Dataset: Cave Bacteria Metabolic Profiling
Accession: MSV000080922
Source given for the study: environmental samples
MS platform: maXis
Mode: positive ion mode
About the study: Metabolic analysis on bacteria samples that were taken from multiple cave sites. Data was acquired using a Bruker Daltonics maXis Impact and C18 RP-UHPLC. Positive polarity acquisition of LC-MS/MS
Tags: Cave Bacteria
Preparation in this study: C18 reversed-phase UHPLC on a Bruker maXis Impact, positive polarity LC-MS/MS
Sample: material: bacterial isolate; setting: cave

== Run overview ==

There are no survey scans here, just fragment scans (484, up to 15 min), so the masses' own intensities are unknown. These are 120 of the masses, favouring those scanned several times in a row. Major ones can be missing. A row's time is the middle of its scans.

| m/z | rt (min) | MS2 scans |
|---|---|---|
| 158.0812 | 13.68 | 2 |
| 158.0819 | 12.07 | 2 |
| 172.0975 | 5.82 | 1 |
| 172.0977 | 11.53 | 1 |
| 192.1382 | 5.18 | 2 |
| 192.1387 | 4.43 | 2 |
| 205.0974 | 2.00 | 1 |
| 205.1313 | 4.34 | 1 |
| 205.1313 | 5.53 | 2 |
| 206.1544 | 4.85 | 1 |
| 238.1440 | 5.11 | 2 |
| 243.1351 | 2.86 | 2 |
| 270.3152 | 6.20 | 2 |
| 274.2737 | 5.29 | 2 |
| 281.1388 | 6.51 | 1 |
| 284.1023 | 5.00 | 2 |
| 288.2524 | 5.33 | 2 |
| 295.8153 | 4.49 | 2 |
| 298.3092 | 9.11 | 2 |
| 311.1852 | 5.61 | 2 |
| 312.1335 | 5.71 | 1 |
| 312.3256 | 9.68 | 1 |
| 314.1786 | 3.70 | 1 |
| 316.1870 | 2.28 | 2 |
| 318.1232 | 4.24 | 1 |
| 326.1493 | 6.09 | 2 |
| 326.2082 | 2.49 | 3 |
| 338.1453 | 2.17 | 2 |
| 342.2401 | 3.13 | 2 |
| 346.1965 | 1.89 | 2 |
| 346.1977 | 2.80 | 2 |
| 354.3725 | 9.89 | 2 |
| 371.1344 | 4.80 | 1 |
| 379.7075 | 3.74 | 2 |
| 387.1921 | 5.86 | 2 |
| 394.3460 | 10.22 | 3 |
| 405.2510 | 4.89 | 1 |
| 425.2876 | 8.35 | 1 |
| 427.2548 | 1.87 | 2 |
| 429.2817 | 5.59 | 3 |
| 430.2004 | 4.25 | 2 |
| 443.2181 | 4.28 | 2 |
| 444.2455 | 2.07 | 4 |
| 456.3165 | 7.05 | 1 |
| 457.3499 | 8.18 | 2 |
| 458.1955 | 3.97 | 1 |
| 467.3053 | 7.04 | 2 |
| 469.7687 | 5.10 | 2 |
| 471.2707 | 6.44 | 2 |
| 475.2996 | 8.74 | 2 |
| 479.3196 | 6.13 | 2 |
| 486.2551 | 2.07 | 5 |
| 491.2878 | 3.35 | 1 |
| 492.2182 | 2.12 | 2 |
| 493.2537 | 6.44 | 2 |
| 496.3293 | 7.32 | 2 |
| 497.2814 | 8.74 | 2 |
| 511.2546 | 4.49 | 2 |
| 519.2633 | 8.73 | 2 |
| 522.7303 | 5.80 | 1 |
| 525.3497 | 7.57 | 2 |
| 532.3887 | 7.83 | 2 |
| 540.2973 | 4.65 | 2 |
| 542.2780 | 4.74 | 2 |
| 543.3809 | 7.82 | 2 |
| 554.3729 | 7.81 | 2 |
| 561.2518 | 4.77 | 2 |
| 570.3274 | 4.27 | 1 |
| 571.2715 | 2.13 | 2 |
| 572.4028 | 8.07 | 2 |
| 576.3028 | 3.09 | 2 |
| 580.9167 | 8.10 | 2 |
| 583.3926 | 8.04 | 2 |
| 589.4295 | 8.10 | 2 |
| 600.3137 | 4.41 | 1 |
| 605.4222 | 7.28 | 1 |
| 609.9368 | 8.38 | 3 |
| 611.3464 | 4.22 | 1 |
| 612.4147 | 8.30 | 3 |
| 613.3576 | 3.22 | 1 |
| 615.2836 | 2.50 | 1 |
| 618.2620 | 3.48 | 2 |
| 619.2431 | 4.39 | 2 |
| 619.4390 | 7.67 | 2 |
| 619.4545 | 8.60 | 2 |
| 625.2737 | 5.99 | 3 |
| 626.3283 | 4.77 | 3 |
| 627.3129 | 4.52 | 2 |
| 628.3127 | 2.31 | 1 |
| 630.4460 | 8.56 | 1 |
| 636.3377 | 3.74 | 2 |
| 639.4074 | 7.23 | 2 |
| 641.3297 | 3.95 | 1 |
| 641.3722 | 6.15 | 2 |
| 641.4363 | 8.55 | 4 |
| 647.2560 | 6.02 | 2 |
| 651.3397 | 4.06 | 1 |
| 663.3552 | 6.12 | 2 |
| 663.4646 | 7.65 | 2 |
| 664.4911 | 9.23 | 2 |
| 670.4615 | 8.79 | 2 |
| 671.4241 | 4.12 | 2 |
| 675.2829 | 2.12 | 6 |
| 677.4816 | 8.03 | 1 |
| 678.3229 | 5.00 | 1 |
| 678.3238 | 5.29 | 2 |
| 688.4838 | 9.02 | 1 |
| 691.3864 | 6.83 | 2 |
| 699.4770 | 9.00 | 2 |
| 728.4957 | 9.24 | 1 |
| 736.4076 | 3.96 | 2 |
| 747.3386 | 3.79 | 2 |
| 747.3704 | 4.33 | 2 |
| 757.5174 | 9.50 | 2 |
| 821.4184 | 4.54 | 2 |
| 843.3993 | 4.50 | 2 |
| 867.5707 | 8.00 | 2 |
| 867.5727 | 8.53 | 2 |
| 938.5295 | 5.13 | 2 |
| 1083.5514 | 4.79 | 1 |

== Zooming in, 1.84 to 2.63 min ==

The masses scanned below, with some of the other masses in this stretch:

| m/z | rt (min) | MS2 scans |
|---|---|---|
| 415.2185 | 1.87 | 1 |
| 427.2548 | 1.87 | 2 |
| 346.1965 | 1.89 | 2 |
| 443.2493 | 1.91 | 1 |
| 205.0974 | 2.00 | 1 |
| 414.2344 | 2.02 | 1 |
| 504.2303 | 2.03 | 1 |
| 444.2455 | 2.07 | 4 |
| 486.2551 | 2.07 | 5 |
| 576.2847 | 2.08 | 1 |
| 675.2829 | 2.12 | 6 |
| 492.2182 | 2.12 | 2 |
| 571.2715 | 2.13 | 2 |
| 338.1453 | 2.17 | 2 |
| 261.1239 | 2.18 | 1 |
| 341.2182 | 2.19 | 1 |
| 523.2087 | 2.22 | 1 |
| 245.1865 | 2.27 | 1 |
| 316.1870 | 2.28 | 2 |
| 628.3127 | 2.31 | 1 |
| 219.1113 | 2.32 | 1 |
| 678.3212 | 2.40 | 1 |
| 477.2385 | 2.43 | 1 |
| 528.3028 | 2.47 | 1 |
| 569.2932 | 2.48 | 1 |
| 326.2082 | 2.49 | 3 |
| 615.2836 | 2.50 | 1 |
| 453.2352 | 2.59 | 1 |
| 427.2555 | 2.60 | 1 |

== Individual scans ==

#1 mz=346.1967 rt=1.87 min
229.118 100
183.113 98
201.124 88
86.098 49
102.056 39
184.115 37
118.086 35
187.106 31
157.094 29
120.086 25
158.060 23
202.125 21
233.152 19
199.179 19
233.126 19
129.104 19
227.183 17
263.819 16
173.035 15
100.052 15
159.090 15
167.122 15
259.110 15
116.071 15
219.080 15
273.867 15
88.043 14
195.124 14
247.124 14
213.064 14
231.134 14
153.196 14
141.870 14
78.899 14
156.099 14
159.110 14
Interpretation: Ion C15H28N3O6+, likely [M+H]+ of C15H27N3O6; structure open. This scan alone may not settle the call.
Peaks:
- 86.098: C5H12N+
- 100.052: C3H6N3O+
- 102.056: C4H8NO2+
- 116.071: C5H10NO2+
- 118.086: C5H12NO2+
- 158.060: C10H8NO+
- 159.090: C10H11N2+
- 173.035: C9H5N2O2+
- 183.113: C9H15N2O2+ loss of C6H13NO4
- 187.106: C8H15N2O3+ loss of C7H13NO3
- 195.124: C8H19O5+ loss of C7H9N3O
- 199.179: C11H23N2O+ loss of C4H5NO5
- 201.124: C9H17N2O3+ loss of C6H11NO3
- 229.118: C10H17N2O4+ loss of C5H11NO2
- 231.134: C10H19N2O4+ loss of C5H9NO2
- 233.152: C10H21N2O4+ loss of C5H7NO2
Candidates for C15H27N3O6 [M+H]+, with the chance of each:
- Glu-Val-Val, CC(C)C(NC(=O)C(NC(=O)C(N)CCC(=O)O)C(C)C)C(=O)O: 0.30
- not listed: 0.70

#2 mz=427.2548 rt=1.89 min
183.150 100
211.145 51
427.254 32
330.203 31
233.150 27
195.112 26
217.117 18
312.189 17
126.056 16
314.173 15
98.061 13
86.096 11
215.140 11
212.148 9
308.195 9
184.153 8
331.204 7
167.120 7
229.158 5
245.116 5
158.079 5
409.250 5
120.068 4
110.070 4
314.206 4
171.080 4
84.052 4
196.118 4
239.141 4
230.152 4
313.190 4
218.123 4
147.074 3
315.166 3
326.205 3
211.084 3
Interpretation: Ion C20H35N4O6+, likely [M+H]+ of C20H34N4O6; structure open. This scan alone may not settle the call.
Peaks:
- 86.096: C5H12N+
- 98.061: C5H8NO+
- 110.070: C5H8N3+
- 126.056: C6H8NO2+
- 171.080: C12H11O+
- 183.150: C10H19N2O+
- 195.112: C10H15N2O2+
- 211.145: C11H19N2O2+
- 215.140: C10H19N2O3+
- 217.117: C9H17N2O4+
- 229.158: C16H21O+ loss of C4H14N4O5
- 233.150: C10H21N2O4+ loss of C10H14N2O2
- 245.116: C10H17N2O5+ loss of C10H18N2O
- 308.195: C16H26N3O3+ loss of C4H9NO3
- 312.189: C15H26N3O4+ loss of C5H9NO2
- 314.206: C15H28N3O4+ loss of C5H7NO2
- 330.203: C15H28N3O5+ loss of C5H7NO
- 427.254: precursor

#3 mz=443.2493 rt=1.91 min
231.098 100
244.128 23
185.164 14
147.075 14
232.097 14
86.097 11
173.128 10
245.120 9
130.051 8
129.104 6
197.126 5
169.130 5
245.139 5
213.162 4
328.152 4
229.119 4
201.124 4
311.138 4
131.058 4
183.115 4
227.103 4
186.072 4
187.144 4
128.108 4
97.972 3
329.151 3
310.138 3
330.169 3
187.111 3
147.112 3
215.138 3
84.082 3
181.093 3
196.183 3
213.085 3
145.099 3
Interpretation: Ion C20H35N4O7+, likely [M+H]+ of C20H34N4O7; structure open.
Peaks:
- 86.097: C5H12N+
- 129.104: C6H13N2O+
- 130.051: C5H8NO3+
- 147.075: C5H11N2O3+
- 173.128: C8H17N2O2+
- 183.115: C14H15+
- 185.164: C10H21N2O+
- 186.072: C3H12N3O6+
- 201.124: C9H17N2O3+
- 227.103: C10H15N2O4+
- 229.119: C10H17N2O4+
- 231.098: C9H15N2O5+
- 232.097: C13H14NO3+
- 244.128: C10H18N3O4+ loss of C10H17NO3
- 245.139: C12H21O5+ loss of C8H14N4O2

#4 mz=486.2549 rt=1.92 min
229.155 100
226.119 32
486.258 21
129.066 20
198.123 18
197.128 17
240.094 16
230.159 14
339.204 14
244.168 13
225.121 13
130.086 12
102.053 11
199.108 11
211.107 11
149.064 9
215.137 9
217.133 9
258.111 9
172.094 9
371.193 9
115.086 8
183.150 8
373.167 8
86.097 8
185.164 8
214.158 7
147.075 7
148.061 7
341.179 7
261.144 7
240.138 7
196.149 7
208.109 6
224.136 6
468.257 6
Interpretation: Ion C21H36N5O8+, likely [M+H]+ of C21H35N5O8; structure open. This scan alone may not settle the call.
Peaks:
- 86.097: C5H12N+
- 115.086: C5H11N2O+
- 129.066: C5H9N2O2+
- 130.086: C6H12NO2+
- 183.150: C10H19N2O+
- 185.164: C10H21N2O+
- 197.128: C10H17N2O2+
- 198.123: C9H16N3O2+
- 199.108: C9H15N2O3+
- 208.109: C10H14N3O2+
- 211.107: C10H15N2O3+
- 217.133: C13H17N2O+
- 224.136: C6H18N5O4+
- 226.119: C10H16N3O3+
- 229.155: C11H21N2O3+
- 240.094: C5H14N5O6+
- 240.138: C16H18NO+
- 261.144: C11H21N2O5+
- 371.193: C16H27N4O6+ loss of C5H9NO2
- 486.258: precursor

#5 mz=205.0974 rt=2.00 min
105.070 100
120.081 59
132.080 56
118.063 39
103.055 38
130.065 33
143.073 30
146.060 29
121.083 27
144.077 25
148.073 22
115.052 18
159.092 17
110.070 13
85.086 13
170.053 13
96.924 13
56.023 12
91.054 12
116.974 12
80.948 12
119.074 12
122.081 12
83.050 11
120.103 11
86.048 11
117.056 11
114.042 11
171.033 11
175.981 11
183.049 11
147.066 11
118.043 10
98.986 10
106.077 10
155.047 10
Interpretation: The ion is C11H13N2O2+.
Peaks:
- 83.050: C5H7O+ loss of C6H6N2O
- 91.054: C7H7+ loss of C4H6N2O2
- 103.055: C8H7+ loss of C3H6N2O2
- 105.070: C8H9+ loss of C3H4N2O2
- 118.063: C8H8N+ loss of C3H5NO2
- 120.081: C8H10N+ loss of C3H3NO2
- 130.065: C9H8N+ loss of C2H5NO2
- 132.080: C9H10N+ loss of C2H3NO2
- 146.060: C9H8NO+ loss of C2H5NO
- 159.092: C10H11N2+ loss of CH2O2
Candidates for C11H12N2O2 [M+H]+, with the chance of each:
- Tryptophan, NC(Cc1c[nH]c2ccccc12)C(=O)O: 0.32
- Isotryptophan, NC(Cc1cc2ccccc2[nH]1)C(=O)O: 0.04
- not listed: 0.64

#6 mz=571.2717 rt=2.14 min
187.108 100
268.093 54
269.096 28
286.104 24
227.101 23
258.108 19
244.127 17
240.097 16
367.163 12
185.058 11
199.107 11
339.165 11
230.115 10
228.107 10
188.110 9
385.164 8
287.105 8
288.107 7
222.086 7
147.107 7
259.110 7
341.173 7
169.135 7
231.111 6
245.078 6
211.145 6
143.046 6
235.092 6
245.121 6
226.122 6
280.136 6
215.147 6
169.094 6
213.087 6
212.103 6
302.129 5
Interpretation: Ion C24H39N6O10+, likely [M+H]+ of C24H38N6O10; structure open. This scan alone may not settle the call.
Peaks:
- 143.046: C5H7N2O3+
- 169.135: C9H17N2O+
- 187.108: C8H15N2O3+
- 211.145: C11H19N2O2+
- 212.103: C9H14N3O3+
- 226.122: C15H16NO+
- 230.115: C9H16N3O4+
- 258.108: C10H16N3O5+
- 268.093: C11H14N3O5+
- 286.104: C11H16N3O6+

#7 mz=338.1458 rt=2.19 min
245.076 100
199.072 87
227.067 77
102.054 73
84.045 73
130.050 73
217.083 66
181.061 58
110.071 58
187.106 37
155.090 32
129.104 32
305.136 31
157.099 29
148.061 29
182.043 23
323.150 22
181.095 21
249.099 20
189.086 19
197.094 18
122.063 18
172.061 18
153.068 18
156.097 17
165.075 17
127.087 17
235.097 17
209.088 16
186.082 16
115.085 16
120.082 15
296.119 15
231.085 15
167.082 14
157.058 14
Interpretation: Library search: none. Tentative formulas, best first: C14H20N5O5+ 0.17. Low-mass fragments fit 115.085 C5H11N2O+, 102.054 C4H8NO2+.

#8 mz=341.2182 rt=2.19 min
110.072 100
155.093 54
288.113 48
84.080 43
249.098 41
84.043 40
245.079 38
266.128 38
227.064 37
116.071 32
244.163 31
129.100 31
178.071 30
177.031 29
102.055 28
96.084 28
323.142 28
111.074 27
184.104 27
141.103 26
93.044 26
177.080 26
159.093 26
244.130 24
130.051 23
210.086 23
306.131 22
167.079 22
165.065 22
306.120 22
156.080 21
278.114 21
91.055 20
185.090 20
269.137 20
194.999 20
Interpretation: Ion C16H29N4O4+, likely [M+H]+ of C16H28N4O4; structure open. This scan alone may not settle the call.
Peaks:
- 84.043: C4H6NO+
- 84.080: C5H10N+
- 91.055: C7H7+
- 93.044: C5H5N2+
- 102.055: C4H8NO2+
- 110.072: C5H8N3+
- 116.071: C5H10NO2+
- 130.051: C5H8NO3+
- 141.103: C7H13N2O+
- 155.093: C6H11N4O+ loss of C10H18O3
- 156.080: C11H10N+
- 159.093: C10H11N2+
- 165.065: C8H9N2O2+ loss of C8H20N2O2
- 177.031: C8H5N2O3+
- 210.086: C9H12N3O3+ loss of C7H17NO
- 244.130: C10H18N3O4+ loss of C6H11N
- 244.163: C11H22N3O3+ loss of C5H7NO

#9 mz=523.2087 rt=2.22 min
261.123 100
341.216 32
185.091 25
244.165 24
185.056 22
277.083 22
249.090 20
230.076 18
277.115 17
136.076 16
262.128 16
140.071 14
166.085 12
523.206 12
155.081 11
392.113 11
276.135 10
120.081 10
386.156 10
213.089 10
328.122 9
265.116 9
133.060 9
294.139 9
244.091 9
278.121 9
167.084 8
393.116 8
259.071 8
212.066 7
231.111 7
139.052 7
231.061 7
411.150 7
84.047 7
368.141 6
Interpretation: Best ion formula, uncertain: C22H31N6O9+. This scan alone may not settle the call.
Peaks:
- 120.081: C8H10N+
- 136.076: C8H10NO+
- 140.071: C7H10NO2+
- 155.081: C7H11N2O2+
- 166.085: C9H12NO2+
- 167.084: C13H11+
- 185.091: C8H13N2O3+
- 212.066: C8H10N3O4+
- 230.076: C8H12N3O5+
- 244.165: C11H22N3O3+
- 277.115: C9H17N4O6+
- 294.139: C9H20N5O6+
- 368.141: C11H22N5O9+ loss of C11H9N
- 411.150: C17H23N4O8+ loss of C5H8N2O
Candidates for C22H30N6O9 [M+H]+, with the chance of each:
- NC(=O)CCC(NC(=O)C(CC(=O)O)NC(=O)C(N)CC(N)=O)C(=O)NC(Cc1ccccc1)C(=O)O (in silico): 0.10
- not listed: 0.90

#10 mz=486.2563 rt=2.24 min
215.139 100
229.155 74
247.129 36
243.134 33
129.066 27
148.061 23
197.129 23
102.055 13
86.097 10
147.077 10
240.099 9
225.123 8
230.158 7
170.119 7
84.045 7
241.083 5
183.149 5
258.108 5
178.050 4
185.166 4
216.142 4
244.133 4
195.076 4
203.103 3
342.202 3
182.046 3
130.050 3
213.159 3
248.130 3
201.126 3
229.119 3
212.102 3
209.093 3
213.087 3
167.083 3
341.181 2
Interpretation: Ion C21H36N5O8+, likely [M+H]+ of C21H35N5O8; structure open. Class: Polypeptides. This scan alone may not settle the call.
Peaks:
- 84.045: C4H6NO+
- 86.097: C5H12N+
- 102.055: C4H8NO2+
- 129.066: C5H9N2O2+
- 147.077: C5H11N2O3+
- 170.119: C9H16NO2+
- 178.050: C9H8NO3+
- 183.149: C10H19N2O+
- 185.166: C10H21N2O+
- 197.129: C10H17N2O2+
- 215.139: C10H19N2O3+
- 225.123: C11H17N2O3+
- 229.155: C11H21N2O3+
- 240.099: C10H14N3O4+
- 243.134: C11H19N2O4+
- 247.129: C10H19N2O5+
- 258.108: C10H16N3O5+

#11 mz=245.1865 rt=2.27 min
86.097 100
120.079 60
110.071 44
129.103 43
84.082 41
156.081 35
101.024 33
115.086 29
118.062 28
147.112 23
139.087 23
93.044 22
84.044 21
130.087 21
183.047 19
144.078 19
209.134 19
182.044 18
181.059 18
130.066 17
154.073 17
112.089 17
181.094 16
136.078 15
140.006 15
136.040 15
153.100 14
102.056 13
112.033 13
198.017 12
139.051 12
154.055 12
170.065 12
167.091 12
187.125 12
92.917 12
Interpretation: Ion C12H25N2O3+, likely [M+H]+ of C12H24N2O3; structure open. This scan alone may not settle the call.
Peaks:
- 84.044: C4H6NO+ loss of C8H19NO2
- 84.082: C5H10N+ loss of C7H15NO3
- 86.097: C5H12N+ loss of C7H13NO3
- 93.044: C5H5N2+
- 101.024: C4H5O3+ loss of C8H20N2
- 102.056: C4H8NO2+ loss of C8H17NO
- 115.086: C5H11N2O+ loss of C7H14O2
- 120.079: C8H10N+
- 129.103: C6H13N2O+ loss of C6H12O2
- 130.066: C9H8N+
- 130.087: C6H12NO2+ loss of C6H13NO
- 147.112: C6H15N2O2+ loss of C6H10O

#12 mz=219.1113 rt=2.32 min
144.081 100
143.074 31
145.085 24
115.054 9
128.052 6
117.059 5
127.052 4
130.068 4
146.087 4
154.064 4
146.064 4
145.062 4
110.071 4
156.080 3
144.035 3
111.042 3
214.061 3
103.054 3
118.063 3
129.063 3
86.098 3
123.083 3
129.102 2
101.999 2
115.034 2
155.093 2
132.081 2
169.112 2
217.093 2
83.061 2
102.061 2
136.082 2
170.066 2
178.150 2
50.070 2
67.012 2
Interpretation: Ion C12H15N2O2+, likely [M+H]+ of C12H14N2O2; structure open. This scan alone may not settle the call.
Peaks:
- 115.054: C9H7+ loss of C3H8N2O2
- 127.052: C5H7N2O2+ loss of C7H8
- 144.081: C10H10N+ loss of C2H5NO2
Candidates for C12H14N2O2 [M+H]+, with the chance of each:
- COC(=O)NCCc1c[nH]c2ccccc12: 0.10
- not listed: 0.90

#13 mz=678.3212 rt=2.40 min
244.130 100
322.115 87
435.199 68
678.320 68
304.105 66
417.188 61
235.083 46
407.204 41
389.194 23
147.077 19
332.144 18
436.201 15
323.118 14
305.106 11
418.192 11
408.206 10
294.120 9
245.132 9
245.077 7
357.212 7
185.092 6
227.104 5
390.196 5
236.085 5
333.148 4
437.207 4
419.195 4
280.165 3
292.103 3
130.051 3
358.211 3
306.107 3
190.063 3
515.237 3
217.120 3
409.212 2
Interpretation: Best ion formula, uncertain: C29H44N9O10+.
Peaks:
- 147.077: C5H11N2O3+
- 185.092: C8H13N2O3+
- 678.320: precursor

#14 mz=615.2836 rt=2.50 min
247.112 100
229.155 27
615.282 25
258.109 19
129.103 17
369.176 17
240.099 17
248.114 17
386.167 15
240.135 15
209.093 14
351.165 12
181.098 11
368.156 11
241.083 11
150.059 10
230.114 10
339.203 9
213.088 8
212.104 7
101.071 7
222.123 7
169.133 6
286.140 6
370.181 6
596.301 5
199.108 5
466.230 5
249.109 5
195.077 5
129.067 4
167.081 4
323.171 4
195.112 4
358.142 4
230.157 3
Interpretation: Ion C26H43N6O9S+, likely [M+H]+ of C26H42N6O9S; structure open.
Peaks:
- 101.071: C4H9N2O+
- 129.067: C5H9N2O2+
- 129.103: C6H13N2O+
- 150.059: C5H12NO2S+
- 169.133: C9H17N2O+
- 181.098: C9H13N2O2+
- 195.077: C9H11N2O3+
- 199.108: C9H15N2O3+
- 209.093: C10H13N2O3+
- 212.104: C9H14N3O3+
- 222.123: C11H16N3O2+
- 229.155: C11H21N2O3+
- 230.114: C9H16N3O4+
- 615.282: precursor
Candidates for C26H42N6O9S [M+H]+, with the chance of each:
- CSCCC(NC(=O)C1CCCN1C(=O)C(CCC(=O)O)NC(=O)C(CCCCN)NC(=O)C1CCC(=O)N1)C(=O)O (in silico): 0.17
- not listed: 0.83

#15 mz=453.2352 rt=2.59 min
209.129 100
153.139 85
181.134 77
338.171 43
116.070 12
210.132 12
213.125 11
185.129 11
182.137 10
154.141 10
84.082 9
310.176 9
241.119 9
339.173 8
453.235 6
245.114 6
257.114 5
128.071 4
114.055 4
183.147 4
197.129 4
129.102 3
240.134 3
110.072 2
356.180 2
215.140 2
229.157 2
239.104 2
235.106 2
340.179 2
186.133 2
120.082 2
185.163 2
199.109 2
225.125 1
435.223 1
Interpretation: Ion C21H33N4O7+, likely [M+H]+ of C21H32N4O7; structure open.
Peaks:
- 84.082: C5H10N+
- 116.070: C5H10NO2+
- 128.071: C6H10NO2+
- 153.139: C9H17N2+
- 181.134: C10H17N2O+
- 185.129: C9H17N2O2+
- 209.129: C11H17N2O2+
- 213.125: C10H17N2O3+
- 241.119: C11H17N2O4+
- 245.114: C10H17N2O5+
- 257.114: C11H17N2O5+ loss of C10H16N2O2
- 310.176: C15H24N3O4+ loss of C6H9NO3
- 338.171: C16H24N3O5+ loss of C5H9NO2
- 453.235: precursor

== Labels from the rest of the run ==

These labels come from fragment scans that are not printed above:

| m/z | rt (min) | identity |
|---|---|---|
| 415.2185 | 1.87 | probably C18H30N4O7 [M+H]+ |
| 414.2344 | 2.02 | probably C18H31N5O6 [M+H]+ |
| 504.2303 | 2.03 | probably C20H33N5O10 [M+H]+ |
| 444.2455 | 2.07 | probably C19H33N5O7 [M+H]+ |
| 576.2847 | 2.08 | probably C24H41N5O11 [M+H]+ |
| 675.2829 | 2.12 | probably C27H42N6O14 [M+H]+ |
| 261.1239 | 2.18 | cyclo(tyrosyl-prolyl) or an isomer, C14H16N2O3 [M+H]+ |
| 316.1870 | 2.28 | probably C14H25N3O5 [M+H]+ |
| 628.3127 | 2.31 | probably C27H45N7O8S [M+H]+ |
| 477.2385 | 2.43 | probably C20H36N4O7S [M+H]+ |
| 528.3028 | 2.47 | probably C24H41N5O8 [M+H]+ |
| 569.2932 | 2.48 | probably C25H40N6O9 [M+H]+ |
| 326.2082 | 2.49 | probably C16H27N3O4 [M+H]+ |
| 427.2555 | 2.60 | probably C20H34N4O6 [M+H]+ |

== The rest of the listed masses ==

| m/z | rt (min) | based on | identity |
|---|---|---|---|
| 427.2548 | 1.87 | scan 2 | probably C20H34N4O6 [M+H]+ |
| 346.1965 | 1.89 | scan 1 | probably C15H27N3O6 [M+H]+ |
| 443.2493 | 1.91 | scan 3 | probably C20H34N4O7 [M+H]+ |
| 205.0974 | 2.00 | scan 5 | C11H13N2O2+ |
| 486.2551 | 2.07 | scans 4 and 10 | probably C21H35N5O8 [M+H]+ |
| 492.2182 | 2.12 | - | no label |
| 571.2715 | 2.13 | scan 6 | probably C24H38N6O10 [M+H]+ |
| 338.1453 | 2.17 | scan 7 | no label |
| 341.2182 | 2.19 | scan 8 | probably C16H28N4O4 [M+H]+ |
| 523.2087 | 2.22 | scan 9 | tentatively C22H31N6O9+ |
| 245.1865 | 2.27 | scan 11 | probably C12H24N2O3 [M+H]+ |
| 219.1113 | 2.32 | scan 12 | probably C12H14N2O2 [M+H]+ |
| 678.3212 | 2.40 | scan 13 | tentatively C29H44N9O10+ |
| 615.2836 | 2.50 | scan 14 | probably C26H42N6O9S [M+H]+ |
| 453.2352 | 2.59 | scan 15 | probably C21H32N4O7 [M+H]+ |